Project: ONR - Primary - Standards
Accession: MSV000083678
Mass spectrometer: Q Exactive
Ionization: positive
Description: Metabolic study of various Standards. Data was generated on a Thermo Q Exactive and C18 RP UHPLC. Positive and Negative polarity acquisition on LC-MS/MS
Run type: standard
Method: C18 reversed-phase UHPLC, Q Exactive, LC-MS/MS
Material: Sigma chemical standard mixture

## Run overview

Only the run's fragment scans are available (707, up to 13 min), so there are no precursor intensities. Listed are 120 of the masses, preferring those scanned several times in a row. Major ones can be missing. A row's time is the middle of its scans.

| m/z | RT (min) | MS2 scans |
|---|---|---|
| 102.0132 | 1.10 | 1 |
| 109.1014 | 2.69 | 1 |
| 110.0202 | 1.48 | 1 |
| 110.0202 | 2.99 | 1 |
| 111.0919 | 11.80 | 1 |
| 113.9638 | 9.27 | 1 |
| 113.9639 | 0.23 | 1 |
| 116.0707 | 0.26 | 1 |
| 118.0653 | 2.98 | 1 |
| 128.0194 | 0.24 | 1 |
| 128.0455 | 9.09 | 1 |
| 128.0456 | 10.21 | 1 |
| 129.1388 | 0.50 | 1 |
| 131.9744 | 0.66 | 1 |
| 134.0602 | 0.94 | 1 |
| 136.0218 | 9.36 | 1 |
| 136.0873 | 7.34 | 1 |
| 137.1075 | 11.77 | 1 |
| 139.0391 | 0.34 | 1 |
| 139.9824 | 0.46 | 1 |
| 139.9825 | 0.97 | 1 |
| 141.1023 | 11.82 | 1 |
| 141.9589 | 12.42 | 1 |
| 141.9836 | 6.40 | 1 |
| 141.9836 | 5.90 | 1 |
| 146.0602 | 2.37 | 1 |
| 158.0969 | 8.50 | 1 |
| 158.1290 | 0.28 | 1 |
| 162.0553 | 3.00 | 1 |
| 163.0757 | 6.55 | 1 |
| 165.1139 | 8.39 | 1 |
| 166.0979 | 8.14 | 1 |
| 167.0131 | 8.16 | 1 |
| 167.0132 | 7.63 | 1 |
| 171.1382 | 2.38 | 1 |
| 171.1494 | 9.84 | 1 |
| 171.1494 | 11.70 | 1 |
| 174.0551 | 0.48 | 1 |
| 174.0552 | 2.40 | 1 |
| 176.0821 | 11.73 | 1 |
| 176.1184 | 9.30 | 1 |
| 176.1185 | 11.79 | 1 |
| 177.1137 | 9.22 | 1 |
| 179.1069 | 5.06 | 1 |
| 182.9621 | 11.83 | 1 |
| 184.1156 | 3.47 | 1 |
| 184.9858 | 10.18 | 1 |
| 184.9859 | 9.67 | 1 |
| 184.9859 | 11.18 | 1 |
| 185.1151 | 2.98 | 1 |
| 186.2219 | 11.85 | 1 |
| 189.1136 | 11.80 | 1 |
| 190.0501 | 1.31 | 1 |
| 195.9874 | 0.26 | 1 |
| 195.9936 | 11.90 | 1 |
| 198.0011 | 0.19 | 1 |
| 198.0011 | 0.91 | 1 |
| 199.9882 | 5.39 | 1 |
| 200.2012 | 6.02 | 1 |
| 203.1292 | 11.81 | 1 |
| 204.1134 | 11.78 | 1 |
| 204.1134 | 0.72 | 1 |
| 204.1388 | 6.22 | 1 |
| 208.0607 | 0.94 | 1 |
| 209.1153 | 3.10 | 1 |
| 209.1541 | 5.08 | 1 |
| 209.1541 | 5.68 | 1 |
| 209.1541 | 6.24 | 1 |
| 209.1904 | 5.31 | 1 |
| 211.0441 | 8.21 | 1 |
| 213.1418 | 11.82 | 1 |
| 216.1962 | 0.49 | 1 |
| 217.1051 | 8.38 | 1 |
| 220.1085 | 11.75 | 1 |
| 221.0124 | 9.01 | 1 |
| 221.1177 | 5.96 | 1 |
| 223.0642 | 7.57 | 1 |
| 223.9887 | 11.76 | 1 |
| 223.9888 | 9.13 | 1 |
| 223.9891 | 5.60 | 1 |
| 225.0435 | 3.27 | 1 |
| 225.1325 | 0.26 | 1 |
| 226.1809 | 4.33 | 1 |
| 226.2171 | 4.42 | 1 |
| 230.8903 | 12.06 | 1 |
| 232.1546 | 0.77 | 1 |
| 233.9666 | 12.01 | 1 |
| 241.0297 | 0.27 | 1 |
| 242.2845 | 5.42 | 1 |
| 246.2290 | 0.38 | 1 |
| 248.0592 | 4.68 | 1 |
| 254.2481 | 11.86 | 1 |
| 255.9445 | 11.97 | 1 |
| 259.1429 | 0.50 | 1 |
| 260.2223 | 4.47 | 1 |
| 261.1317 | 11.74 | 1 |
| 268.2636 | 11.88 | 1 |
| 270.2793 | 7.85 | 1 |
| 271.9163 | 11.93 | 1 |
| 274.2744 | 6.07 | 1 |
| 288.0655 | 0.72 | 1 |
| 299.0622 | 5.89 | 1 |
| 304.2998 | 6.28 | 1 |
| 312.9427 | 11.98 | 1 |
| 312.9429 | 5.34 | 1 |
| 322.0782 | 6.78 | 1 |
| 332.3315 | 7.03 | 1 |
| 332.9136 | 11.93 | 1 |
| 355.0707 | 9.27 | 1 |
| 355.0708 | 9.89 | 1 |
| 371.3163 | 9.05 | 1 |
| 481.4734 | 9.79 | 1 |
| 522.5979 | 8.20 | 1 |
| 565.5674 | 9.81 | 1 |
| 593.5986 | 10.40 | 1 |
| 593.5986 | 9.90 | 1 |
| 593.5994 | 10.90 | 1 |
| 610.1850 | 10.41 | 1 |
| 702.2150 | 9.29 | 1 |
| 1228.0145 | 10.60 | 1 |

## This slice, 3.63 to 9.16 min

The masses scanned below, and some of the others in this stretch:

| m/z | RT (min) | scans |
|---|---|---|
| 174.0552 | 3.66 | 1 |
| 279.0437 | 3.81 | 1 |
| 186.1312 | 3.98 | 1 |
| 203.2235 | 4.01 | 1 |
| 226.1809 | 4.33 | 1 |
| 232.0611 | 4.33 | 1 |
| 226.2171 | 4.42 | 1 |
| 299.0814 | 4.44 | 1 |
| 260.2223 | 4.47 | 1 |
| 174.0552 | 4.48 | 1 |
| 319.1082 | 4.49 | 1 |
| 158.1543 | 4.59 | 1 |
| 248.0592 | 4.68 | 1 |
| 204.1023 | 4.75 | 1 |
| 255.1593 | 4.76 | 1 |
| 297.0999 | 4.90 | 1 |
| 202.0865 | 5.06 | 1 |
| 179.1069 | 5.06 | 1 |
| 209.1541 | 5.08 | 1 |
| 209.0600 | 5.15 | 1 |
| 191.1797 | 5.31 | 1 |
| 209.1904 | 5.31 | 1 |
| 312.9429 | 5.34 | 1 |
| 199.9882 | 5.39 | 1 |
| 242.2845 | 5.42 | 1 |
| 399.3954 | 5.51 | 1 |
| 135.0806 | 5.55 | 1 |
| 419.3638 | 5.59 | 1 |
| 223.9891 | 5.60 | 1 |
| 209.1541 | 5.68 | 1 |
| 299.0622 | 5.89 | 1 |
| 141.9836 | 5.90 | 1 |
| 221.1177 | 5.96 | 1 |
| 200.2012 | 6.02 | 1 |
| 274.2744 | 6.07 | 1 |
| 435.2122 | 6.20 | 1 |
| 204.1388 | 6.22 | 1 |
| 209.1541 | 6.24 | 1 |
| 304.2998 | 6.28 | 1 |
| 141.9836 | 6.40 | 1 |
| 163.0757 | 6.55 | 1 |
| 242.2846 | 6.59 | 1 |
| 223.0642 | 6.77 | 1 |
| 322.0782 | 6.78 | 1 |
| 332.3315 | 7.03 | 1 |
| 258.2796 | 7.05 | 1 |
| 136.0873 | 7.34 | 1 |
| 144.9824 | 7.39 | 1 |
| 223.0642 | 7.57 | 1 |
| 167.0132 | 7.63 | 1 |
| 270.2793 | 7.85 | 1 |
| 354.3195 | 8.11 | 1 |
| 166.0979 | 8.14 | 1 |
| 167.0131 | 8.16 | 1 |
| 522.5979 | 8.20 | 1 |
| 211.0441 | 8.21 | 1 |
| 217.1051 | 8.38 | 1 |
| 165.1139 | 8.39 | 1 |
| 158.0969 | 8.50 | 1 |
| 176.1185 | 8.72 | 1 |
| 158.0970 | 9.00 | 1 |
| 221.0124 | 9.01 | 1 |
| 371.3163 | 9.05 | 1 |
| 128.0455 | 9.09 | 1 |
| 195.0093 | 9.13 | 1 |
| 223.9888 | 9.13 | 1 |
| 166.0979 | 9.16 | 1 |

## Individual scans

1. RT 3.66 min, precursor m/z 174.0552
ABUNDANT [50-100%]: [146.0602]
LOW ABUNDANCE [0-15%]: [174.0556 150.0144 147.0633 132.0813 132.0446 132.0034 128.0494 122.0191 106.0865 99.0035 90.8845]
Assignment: The ion is C10H8NO2+.
Peaks:
174.0556 precursor
146.0602 C9H8NO+ (CO lost)
132.0446 C8H6NO+ (C2H2O lost)
Chance of each structure:
(2-oxo-2,3-dihydro-1H-indol-3-yl)acetic acid, O=C(O)CC1C(O)=Nc2ccccc21 as [M+H-H2O]+ 0.26
N-Phenylmaleimide, O=C1C=CC(=O)N1c1ccccc1 as [M+H]+ 0.04
not listed 0.70

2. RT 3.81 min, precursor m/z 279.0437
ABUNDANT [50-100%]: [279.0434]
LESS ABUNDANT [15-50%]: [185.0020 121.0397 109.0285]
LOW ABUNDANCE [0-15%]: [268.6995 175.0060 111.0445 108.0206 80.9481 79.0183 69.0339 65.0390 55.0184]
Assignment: Reads as metal adduct ion.

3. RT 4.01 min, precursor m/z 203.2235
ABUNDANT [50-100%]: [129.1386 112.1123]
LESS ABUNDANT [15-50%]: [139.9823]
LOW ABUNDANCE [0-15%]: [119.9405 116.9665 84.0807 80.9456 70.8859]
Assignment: The ion is C10H27N4+. Some main peaks are unassigned, so the spectrum may be mixed.

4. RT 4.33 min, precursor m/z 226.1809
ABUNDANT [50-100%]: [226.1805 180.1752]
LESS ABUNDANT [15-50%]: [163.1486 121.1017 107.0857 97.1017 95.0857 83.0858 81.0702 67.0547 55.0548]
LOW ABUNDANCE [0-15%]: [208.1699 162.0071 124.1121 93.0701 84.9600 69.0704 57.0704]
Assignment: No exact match. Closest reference: FA 13:1;O2 ([M+H-H2O]+ 227.1642), shifted by -0.9840 (+HN -O). That gives C13H24NO2+. Suggests O replaced by NH (such as acid to amide). The formula is firmer than the structure.
Peaks:
226.1805 precursor
180.1752 C12H22N+ (CH2O2 lost)
163.1486 C12H19+ (CH5NO2 lost)
124.1121 C8H14N+
121.1017 C9H13+
107.0857 C8H11+
97.1017 C7H13+
95.0857 C7H11+
93.0701 C7H9+
83.0858 C6H11+
81.0702 C6H9+
69.0704 C5H9+
67.0547 C5H7+
57.0704 C4H9+
55.0548 C4H7+

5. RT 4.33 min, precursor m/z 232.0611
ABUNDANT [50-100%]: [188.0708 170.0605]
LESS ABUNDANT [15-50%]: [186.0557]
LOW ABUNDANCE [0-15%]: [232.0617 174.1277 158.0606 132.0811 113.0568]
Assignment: The ion is C12H10NO4+.
Peaks:
232.0617 precursor
188.0708 C11H10NO2+ (CO2 lost)
186.0557 C11H8NO2+ (CH2O2 lost)
170.0605 C11H8NO+ (CH2O3 lost)
158.0606 C10H8NO+ (C2H2O3 lost)
132.0811 C9H10N+ (C3O4 lost)

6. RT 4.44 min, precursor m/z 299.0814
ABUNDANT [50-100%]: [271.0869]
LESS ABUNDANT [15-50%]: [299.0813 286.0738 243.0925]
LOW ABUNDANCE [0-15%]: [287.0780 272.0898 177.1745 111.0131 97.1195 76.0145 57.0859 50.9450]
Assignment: Losses from the precursor: CO to 271.0869. Candidate ion formulas, none certain: C11H15N4O4S+, score 0.25; C19H11N2O2+, score 0.24.

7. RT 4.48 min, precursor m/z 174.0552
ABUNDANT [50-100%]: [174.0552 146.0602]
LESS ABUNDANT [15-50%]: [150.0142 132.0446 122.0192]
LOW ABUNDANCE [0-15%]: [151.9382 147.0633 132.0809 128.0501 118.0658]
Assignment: The ion is C10H8NO2+.
Peaks:
174.0552 precursor
146.0602 C9H8NO+ (CO lost)
132.0446 C8H6NO+ (C2H2O lost)
118.0658 C8H8N+ (C2O2 lost)
Chance of each structure:
(2-oxo-2,3-dihydro-1H-indol-3-yl)acetic acid, O=C(O)CC1C(O)=Nc2ccccc21 as [M+H-H2O]+ 0.26
N-Phenylmaleimide, O=C1C=CC(=O)N1c1ccccc1 as [M+H]+ 0.04
not listed 0.70

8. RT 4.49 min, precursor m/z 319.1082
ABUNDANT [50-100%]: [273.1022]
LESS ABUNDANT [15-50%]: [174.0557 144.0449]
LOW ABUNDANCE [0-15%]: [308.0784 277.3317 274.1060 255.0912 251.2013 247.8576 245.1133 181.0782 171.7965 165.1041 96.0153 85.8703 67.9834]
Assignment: Ion C19H15N2O3+, likely [M+H]+ of C19H14N2O3; structure open.
Peaks:
273.1022 C18H13N2O+ (CH2O2 lost)
255.0912 C18H11N2+ (CH2O2 + H2O lost)
174.0557 C10H8NO2+
144.0449 C9H6NO+

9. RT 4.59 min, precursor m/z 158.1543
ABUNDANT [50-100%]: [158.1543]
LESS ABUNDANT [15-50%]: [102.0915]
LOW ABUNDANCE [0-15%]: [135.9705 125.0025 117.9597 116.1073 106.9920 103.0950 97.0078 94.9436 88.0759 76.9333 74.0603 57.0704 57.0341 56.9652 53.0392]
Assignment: Ion C9H20NO+, likely [M+H]+ of C9H19NO; structure open.
Peaks:
158.1543 precursor
102.0915 C5H12NO+ (C4H8 lost)
88.0759 C4H10NO+ (C5H10 lost)
57.0704 C4H9+

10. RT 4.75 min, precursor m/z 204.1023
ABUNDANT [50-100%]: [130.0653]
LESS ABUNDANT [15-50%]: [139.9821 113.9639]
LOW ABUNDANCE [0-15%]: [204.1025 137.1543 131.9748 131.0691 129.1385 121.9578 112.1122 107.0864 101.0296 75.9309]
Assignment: Ion C12H14NO2+, likely [M+H]+ of C12H13NO2; structure open. Likely class: Indoles and derivatives.
Peaks:
204.1025 precursor
130.0653 C9H8N+ (C3H6O2 lost)
Chance of each structure for C12H13NO2 [M+H]+:
Ethyl 3-indoleacetate, CCOC(=O)Cc1c[nH]c2ccccc12 0.43
not listed 0.57

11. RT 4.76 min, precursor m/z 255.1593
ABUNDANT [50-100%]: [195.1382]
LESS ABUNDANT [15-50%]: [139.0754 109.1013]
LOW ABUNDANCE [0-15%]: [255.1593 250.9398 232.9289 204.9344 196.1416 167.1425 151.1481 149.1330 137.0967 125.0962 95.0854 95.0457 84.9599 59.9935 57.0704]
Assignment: Ion C14H23O4+, likely [M+H]+ of C14H22O4; structure open.
Peaks:
255.1593 precursor
195.1382 C12H19O2+ (C2H4O2 lost)
167.1425 C11H19O+ (C3H4O3 lost)
151.1481 C11H19+
149.1330 C11H17+
139.0754 C8H11O2+
109.1013 C8H13+
57.0704 C4H9+

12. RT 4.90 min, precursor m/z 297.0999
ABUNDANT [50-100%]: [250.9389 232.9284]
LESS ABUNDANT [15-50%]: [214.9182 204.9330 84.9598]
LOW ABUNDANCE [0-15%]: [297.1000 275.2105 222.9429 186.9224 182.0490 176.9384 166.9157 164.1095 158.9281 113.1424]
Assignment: The ion is C18H14N2NaO+. This ion alone may not settle the call. Some main peaks are unassigned, so the spectrum may be mixed.

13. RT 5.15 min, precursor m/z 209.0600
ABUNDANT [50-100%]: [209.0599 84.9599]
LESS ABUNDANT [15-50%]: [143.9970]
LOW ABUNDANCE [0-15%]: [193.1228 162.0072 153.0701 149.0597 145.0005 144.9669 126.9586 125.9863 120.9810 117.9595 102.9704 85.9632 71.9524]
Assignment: Probably not a sample metabolite as such: calcium adduct ion, CaC8H13N2O2+.

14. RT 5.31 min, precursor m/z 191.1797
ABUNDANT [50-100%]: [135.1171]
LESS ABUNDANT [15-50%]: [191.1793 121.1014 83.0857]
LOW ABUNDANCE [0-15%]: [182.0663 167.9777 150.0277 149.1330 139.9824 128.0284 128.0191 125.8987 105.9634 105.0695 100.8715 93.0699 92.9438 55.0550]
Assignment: The ion is C14H23+.
Peaks:
191.1793 precursor
149.1330 C11H17+ (C3H6 lost)
135.1171 C10H15+ (C4H8 lost)
121.1014 C9H13+ (C5H10 lost)
105.0695 C8H9+ (C6H14 lost)
93.0699 C7H9+ (C7H14 lost)
83.0857 C6H11+
55.0550 C4H7+

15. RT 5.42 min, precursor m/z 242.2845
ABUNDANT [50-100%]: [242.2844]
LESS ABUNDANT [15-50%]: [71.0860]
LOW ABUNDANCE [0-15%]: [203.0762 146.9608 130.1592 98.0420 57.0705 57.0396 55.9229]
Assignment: The ion is C16H36N+. Likely class: Organonitrogen compounds.
Peaks:
242.2844 precursor
130.1592 C8H20N+
71.0860 C5H11+
57.0705 C4H9+

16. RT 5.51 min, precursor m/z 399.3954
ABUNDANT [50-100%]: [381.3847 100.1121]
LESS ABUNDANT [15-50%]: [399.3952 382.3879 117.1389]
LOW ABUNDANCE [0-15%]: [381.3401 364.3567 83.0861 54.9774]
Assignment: Ion C24H51N2O2+, likely [M+H]+ of C24H50N2O2; structure open. Likely class: Fatty Acyls.
Peaks:
399.3952 precursor
381.3847 C24H49N2O+ (H2O lost)
364.3567 C24H46NO+ (H2O + NH3 lost)
117.1389 C6H17N2+
100.1121 C6H14N+

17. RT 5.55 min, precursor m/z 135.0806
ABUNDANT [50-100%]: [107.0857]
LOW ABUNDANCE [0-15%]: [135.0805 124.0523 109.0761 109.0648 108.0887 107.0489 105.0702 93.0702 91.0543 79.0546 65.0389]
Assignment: The ion is C9H11O+. Likely class: Benzene and substituted derivatives.
Peaks:
135.0805 precursor
107.0857 C8H11+ (CO lost)
105.0702 C8H9+ (CH2O lost)
91.0543 C7H7+ (C2H4O lost)
79.0546 C6H7+ (C3H4O lost)

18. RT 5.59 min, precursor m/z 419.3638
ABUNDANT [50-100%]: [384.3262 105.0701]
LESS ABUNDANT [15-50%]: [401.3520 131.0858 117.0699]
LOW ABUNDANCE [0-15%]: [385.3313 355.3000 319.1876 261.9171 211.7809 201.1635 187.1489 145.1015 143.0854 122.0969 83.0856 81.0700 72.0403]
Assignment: Ion C26H47N2O2+, likely [M+H]+ of C26H46N2O2; structure open.
Peaks:
401.3520 C26H45N2O+ (H2O lost)
384.3262 C26H42NO+ (H2O + NH3 lost)
355.3000 C25H39O+
201.1635 C15H21+
187.1489 C14H19+
145.1015 C11H13+
143.0854 C11H11+
131.0858 C10H11+
122.0969 C8H12N+
117.0699 C9H9+
105.0701 C8H9+
81.0700 C6H9+

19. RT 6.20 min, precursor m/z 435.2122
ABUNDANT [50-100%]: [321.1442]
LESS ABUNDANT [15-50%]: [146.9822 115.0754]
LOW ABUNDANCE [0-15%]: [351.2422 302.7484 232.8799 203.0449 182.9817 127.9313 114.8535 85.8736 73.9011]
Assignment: Ion C18H37NaO8P+, likely [M+Na]+ of C18H37O8P; structure open. Likely class: Organic phosphoric acids and derivatives.
Peaks:
321.1442 C12H27NaO6P+
203.0449 C6H13NaO4P+
146.9822 C2H5NaO4P+
115.0754 C6H11O2+
Chance of each structure for C18H37O8P [M+Na]+:
bis(2-butoxyethyl) 2-(4-oxobutoxy)ethyl phosphate, CCCCOCCOP(=O)(OCCOCCCC)OCCOCCCC=O 0.11
CCCCOCCOP(=O)(OCCOCCCC)OCCOC(=O)CCC (in silico) 0.08
CCCCOCCOP(=O)(OCCOCCCC)OCCOC(=O)C(C)C (in silico) 0.03
not listed 0.78

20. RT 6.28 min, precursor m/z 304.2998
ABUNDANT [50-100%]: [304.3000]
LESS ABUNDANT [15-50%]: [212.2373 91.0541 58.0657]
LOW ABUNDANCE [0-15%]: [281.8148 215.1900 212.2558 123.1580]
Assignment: Benzododecinium, CCCCCCCCCCCC[N+](C)(C)Cc1ccccc1 or a close isomer (C21H38N, [M]+). Likely class: Benzene and substituted derivatives.
Peaks:
304.3000 precursor
212.2373 C14H30N+ (C7H8 lost)
91.0541 C7H7+
58.0657 C3H8N+

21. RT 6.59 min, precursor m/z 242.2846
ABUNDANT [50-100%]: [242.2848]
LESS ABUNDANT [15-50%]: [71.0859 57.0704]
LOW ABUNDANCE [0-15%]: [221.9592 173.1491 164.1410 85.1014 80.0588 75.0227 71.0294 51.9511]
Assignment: The ion is C16H36N+. Likely class: Organonitrogen compounds.
Peaks:
242.2848 precursor
85.1014 C6H13+
71.0859 C5H11+
57.0704 C4H9+

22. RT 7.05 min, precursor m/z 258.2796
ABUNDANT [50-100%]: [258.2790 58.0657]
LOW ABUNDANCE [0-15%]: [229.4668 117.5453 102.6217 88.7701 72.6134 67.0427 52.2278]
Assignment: The ion is C16H36NO+. This scan alone may not settle the call.
Peaks:
258.2790 precursor
58.0657 C3H8N+

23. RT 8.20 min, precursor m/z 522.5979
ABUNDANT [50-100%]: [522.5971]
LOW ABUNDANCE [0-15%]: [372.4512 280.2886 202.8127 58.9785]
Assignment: Ion formula probably C36H76N+.

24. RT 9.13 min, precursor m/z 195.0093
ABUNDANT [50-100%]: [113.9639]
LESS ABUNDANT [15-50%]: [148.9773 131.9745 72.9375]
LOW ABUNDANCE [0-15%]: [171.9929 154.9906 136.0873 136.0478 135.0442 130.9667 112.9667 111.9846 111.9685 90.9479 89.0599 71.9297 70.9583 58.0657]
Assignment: Reads as inorganic or metal-containing ion.

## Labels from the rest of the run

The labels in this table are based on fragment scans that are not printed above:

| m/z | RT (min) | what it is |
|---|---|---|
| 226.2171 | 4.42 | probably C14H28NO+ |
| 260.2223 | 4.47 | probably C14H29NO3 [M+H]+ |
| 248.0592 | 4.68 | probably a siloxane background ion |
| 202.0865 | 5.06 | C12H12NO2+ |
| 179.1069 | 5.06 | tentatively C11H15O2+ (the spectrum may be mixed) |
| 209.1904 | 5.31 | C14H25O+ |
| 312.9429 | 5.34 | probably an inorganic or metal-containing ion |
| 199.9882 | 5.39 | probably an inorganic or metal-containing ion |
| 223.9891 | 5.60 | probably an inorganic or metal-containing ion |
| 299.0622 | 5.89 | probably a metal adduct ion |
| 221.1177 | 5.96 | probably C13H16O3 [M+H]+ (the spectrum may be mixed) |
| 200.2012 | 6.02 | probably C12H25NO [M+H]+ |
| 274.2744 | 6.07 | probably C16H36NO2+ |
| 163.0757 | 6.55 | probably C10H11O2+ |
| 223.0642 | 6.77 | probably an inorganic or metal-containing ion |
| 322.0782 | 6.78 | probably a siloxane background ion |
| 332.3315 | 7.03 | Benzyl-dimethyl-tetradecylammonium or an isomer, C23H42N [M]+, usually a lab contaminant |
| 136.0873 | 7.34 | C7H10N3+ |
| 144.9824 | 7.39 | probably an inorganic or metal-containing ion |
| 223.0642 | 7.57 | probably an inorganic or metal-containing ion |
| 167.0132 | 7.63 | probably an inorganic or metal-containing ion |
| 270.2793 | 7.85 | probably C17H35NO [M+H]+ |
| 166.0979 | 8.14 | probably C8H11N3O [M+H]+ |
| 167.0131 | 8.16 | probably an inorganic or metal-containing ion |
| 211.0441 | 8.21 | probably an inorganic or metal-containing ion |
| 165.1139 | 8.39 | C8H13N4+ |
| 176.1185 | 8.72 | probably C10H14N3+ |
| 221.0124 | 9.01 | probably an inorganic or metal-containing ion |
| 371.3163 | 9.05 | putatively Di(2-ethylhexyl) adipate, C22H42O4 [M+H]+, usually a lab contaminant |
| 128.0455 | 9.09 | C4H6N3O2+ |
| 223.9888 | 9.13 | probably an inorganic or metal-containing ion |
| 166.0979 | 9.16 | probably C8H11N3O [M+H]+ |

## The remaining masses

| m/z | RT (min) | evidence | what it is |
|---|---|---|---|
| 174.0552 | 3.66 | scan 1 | C10H8NO2+ |
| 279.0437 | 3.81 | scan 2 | probably a metal adduct ion |
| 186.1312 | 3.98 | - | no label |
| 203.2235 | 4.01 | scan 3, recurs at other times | probably C10H27N4+ (the spectrum may be mixed) (perhaps background, or a peak's tail) |
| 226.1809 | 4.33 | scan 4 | C13H24NO2+ |
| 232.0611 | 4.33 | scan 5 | C12H10NO4+ |
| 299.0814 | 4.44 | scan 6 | no label |
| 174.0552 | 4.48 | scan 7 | C10H8NO2+ |
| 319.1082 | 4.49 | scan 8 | probably C19H14N2O3 [M+H]+ |
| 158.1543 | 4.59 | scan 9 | probably C9H19NO [M+H]+ |
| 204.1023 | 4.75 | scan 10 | probably C12H13NO2 [M+H]+ |
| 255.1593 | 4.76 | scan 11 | probably C14H22O4 [M+H]+ |
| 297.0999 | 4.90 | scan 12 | probably C18H14N2NaO+ (the spectrum may be mixed) |
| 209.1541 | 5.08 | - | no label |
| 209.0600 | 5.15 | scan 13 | probably a calcium adduct ion |
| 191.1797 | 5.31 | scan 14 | C14H23+ |
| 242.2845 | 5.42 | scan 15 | C16H36N+ |
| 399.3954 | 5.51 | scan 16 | probably C24H50N2O2 [M+H]+ |
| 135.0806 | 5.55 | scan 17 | C9H11O+ |
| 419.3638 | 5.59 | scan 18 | probably C26H46N2O2 [M+H]+ |
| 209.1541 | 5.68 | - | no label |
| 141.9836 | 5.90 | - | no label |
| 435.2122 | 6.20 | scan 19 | probably C18H37O8P [M+Na]+ |
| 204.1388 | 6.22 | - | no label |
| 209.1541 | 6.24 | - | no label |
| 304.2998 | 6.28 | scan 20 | Benzododecinium or an isomer, C21H38N [M]+, usually a lab contaminant |
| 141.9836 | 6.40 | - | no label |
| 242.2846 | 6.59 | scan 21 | C16H36N+ |
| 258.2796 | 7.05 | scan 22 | probably C16H36NO+ |
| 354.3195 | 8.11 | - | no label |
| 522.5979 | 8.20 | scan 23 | tentatively C36H76N+ |
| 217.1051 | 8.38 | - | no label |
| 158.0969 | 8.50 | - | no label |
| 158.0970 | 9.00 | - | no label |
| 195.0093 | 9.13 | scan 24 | probably an inorganic or metal-containing ion |